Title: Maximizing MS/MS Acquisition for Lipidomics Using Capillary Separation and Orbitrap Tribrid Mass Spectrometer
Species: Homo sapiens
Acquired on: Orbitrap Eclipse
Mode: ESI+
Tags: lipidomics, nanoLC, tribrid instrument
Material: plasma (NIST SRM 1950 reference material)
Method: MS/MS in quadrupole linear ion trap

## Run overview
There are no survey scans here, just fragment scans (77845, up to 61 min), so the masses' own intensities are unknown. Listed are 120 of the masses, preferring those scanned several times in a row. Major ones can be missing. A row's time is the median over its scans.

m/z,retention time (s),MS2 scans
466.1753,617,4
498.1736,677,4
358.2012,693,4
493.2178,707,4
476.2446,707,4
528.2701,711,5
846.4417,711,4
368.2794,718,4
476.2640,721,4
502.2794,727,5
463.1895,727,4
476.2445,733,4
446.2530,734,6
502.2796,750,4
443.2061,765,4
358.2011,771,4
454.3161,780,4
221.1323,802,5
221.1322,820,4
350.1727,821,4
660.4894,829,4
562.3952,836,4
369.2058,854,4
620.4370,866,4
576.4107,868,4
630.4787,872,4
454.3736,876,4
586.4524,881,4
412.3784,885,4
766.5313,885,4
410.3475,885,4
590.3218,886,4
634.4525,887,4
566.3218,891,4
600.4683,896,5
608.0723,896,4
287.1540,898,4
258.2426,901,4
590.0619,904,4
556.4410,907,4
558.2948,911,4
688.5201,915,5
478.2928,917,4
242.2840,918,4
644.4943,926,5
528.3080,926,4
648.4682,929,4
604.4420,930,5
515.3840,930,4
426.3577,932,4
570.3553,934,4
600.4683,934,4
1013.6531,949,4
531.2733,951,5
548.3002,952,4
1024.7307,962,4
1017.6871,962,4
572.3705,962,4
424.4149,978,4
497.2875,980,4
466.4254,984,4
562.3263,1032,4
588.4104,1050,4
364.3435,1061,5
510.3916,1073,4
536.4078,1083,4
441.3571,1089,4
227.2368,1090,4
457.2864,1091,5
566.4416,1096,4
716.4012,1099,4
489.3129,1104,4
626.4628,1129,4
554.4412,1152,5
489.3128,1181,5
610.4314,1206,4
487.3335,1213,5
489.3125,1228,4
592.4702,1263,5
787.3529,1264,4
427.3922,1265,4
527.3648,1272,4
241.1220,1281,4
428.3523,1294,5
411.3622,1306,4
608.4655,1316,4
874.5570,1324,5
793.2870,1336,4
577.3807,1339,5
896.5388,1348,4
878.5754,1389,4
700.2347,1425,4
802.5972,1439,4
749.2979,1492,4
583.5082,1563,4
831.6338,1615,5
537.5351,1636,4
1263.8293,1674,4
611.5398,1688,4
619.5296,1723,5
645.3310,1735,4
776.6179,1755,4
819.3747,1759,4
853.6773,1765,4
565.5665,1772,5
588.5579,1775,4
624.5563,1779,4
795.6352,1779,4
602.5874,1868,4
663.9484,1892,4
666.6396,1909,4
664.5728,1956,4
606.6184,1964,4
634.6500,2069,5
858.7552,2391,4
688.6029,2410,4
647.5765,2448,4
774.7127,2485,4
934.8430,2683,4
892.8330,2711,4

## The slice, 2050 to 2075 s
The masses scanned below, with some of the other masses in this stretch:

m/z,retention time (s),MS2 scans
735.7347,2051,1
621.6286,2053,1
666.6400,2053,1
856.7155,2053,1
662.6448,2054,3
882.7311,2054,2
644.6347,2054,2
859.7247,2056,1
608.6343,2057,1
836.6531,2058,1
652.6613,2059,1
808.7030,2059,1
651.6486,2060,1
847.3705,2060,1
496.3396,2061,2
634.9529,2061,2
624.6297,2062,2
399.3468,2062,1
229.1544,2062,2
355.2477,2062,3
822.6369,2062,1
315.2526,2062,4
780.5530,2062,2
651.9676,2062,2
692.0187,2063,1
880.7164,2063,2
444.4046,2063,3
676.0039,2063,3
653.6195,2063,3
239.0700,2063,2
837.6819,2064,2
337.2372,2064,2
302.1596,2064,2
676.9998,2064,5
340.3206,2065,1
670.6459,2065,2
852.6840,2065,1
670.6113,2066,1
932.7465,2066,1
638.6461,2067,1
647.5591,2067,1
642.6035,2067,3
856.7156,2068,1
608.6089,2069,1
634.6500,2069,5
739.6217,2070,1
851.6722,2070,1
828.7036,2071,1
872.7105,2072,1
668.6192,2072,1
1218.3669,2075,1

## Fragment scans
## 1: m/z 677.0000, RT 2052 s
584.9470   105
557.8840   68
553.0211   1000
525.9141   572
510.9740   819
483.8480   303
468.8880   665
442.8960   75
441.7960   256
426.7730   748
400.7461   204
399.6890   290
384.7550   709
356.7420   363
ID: Reads as inorganic or metal-containing ion.

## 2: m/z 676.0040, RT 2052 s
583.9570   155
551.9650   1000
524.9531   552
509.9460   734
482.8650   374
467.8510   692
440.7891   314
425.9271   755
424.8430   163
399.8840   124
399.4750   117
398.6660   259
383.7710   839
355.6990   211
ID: Reads as inorganic or metal-containing ion.

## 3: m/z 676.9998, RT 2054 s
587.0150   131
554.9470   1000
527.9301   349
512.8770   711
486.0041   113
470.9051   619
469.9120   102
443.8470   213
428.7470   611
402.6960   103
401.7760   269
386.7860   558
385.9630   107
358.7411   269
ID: Reads as inorganic or metal-containing ion.

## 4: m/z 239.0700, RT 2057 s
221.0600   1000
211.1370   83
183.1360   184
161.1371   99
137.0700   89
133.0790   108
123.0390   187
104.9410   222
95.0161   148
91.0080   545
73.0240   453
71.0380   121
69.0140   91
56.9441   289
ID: Best ion formula, uncertain: C15H11O3+.

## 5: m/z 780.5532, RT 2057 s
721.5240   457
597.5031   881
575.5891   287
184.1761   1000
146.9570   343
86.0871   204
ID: Best ion formula, uncertain: C44H79NO8P+. A better scan would help confirm this. Some main peaks are unassigned, so the spectrum may be mixed.

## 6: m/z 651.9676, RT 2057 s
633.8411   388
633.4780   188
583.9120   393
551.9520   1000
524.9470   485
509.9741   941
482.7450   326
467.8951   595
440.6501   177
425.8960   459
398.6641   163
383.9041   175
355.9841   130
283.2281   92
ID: Reads as inorganic or metal-containing ion.

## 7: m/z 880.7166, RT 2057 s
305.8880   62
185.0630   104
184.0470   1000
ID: The ion is C52H99NO7P+. A better scan would help confirm this. Some main peaks are unassigned, so the spectrum may be mixed.

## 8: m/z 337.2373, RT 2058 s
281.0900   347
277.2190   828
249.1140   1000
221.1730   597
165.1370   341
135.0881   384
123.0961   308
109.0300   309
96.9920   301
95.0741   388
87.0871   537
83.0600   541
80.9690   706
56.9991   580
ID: Best ion formula, uncertain: C20H33O4+. Some main peaks are unassigned, so the spectrum may be mixed.

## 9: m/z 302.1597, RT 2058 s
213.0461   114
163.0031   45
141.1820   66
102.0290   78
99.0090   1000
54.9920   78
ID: The ion is C14H24NO6+. A better scan would help confirm this.

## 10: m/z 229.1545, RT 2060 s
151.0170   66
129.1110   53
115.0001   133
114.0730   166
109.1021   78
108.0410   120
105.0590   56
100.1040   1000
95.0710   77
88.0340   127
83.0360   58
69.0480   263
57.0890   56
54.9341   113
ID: Best ion formula, uncertain: C11H21N2O3+. A better scan would help confirm this. Some main peaks are unassigned, so the spectrum may be mixed.

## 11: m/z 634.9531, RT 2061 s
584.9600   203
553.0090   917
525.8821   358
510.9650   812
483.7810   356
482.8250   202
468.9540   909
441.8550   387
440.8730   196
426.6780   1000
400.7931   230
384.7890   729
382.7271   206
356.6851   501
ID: Reads as inorganic or metal-containing ion.

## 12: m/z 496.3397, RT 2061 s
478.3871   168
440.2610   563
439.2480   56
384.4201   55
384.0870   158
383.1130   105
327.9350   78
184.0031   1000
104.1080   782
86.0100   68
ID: The ion is C24H51NO7P+.

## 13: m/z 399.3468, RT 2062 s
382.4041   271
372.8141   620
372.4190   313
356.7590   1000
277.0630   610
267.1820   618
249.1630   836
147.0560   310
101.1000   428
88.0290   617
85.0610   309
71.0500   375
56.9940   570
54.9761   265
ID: Best ion formula, uncertain: C24H47O4+. Some main peaks are unassigned, so the spectrum may be mixed.

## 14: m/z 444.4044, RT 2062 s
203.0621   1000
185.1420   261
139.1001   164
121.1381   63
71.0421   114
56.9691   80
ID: Best ion formula, uncertain: C26H54NO4+. A better scan would help confirm this. Some main peaks are unassigned, so the spectrum may be mixed.

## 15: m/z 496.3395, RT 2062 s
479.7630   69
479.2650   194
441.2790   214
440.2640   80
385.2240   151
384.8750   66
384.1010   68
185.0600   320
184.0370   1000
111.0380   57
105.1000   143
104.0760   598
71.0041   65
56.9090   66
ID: Best ion formula, uncertain: C24H51NO7P+.

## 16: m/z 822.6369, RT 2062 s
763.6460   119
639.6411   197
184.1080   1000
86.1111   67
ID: Best ion formula, uncertain: C48H89NO7P+. A better scan would help confirm this.

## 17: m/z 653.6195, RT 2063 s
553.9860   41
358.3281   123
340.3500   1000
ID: Best ion formula, uncertain: C40H81N2O4+. A better scan would help confirm this. Some main peaks are unassigned, so the spectrum may be mixed.

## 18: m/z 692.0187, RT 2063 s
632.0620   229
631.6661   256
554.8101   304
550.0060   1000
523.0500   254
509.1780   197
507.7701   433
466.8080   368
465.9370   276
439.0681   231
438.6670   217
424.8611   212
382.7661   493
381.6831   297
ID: Reads as inorganic or metal-containing ion.

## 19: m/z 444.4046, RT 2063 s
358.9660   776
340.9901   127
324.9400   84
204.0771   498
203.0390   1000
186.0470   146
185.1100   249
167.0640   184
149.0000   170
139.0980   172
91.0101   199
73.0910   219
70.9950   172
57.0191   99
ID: Best ion formula, uncertain: C26H54NO4+. Some main peaks are unassigned, so the spectrum may be mixed.

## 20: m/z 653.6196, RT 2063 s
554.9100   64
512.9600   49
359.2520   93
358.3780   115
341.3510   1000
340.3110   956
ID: Best ion formula, uncertain: C40H81N2O4+.

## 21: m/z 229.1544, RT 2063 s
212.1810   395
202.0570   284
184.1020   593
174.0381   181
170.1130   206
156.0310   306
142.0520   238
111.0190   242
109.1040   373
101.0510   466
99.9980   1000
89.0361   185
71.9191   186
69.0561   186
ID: Best ion formula, uncertain: C11H21N2O3+. A better scan would help confirm this. Some main peaks are unassigned, so the spectrum may be mixed.

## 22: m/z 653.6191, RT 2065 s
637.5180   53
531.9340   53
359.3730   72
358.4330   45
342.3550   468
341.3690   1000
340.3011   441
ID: Best ion formula, uncertain: C40H81N2O4+. A better scan would help confirm this. Some main peaks are unassigned, so the spectrum may be mixed.

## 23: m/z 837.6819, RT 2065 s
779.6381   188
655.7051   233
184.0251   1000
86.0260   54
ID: Best ion formula, uncertain: C47H95N2NaO6P+. A better scan would help confirm this.

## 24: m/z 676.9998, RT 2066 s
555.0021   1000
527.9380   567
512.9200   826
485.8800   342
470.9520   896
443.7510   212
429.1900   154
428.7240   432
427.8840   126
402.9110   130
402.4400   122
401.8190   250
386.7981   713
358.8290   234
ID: Reads as inorganic or metal-containing ion.

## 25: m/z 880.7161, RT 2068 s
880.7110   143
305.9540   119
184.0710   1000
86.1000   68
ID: The ion is C52H99NO7P+.

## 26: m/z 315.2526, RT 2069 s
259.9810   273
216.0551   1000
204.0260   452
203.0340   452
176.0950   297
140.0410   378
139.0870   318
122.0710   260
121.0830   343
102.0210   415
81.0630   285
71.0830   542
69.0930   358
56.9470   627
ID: The ion is C18H35O4+. A better scan would help confirm this. Some main peaks are unassigned, so the spectrum may be mixed.

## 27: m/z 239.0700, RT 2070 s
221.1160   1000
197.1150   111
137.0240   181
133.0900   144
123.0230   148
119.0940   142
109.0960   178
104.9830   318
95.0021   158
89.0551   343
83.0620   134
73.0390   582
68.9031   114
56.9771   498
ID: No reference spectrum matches. No formula scored well.

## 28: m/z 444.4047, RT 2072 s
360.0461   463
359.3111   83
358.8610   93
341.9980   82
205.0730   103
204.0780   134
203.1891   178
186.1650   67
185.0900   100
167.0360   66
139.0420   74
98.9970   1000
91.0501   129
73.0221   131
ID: The ion is C26H54NO4+. A better scan would help confirm this. Some main peaks are unassigned, so the spectrum may be mixed.

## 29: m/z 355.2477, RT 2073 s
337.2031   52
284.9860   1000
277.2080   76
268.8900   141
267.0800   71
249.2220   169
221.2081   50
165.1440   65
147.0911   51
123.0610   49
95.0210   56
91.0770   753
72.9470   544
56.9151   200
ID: Best ion formula, uncertain: C20H35O5+. This ion alone may not settle the call. Some main peaks are unassigned, so the spectrum may be mixed.

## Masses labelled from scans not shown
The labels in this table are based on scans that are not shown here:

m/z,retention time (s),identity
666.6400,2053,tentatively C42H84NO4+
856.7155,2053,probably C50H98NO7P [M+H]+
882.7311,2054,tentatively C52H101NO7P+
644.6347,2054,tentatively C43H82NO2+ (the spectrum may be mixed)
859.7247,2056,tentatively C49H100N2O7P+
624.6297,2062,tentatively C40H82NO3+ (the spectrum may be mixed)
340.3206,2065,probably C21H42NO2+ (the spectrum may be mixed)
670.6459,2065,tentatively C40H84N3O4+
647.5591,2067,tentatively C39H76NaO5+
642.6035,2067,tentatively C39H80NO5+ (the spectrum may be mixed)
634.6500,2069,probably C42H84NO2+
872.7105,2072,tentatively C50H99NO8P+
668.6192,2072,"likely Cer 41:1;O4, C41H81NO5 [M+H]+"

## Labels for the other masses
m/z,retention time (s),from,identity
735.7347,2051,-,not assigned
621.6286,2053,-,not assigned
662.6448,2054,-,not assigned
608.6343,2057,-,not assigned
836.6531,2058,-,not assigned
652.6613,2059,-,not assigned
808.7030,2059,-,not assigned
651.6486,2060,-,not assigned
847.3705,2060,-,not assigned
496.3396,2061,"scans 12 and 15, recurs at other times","probably C24H51NO7P+ (perhaps background, or a peak's tail)"
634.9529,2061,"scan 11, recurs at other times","probably an inorganic or metal-containing ion (perhaps background, or a peak's tail)"
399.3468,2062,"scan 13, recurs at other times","tentatively C24H47O4+ (the spectrum may be mixed) (perhaps background, or a peak's tail)"
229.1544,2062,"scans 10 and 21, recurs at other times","tentatively C11H21N2O3+ (the spectrum may be mixed) (perhaps background, or a peak's tail)"
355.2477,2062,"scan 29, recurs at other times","tentatively C20H35O5+ (the spectrum may be mixed) (perhaps background, or a peak's tail)"
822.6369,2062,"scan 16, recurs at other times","tentatively C48H89NO7P+ (perhaps background, or a peak's tail)"
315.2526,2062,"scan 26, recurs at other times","probably C18H35O4+ (the spectrum may be mixed) (perhaps background, or a peak's tail)"
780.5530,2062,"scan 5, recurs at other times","tentatively C44H79NO8P+ (the spectrum may be mixed) (perhaps background, or a peak's tail)"
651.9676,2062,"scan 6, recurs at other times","probably an inorganic or metal-containing ion (perhaps background, or a peak's tail)"
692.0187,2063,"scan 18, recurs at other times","probably an inorganic or metal-containing ion (perhaps background, or a peak's tail)"
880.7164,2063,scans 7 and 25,probably C52H99NO7P+ (the spectrum may be mixed)
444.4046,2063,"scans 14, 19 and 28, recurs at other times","tentatively C26H54NO4+ (the spectrum may be mixed) (perhaps background, or a peak's tail)"
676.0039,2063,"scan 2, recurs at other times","probably an inorganic or metal-containing ion (perhaps background, or a peak's tail)"
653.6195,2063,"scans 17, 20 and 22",tentatively C40H81N2O4+ (the spectrum may be mixed)
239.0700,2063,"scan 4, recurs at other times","tentatively C15H11O3+ (perhaps background, or a peak's tail)"
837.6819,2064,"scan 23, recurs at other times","tentatively C47H95N2NaO6P+ (perhaps background, or a peak's tail)"
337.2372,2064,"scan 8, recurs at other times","tentatively C20H33O4+ (the spectrum may be mixed) (perhaps background, or a peak's tail)"
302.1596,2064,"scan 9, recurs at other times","probably C14H24NO6+ (perhaps background, or a peak's tail)"
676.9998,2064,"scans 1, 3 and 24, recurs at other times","probably an inorganic or metal-containing ion (perhaps background, or a peak's tail)"
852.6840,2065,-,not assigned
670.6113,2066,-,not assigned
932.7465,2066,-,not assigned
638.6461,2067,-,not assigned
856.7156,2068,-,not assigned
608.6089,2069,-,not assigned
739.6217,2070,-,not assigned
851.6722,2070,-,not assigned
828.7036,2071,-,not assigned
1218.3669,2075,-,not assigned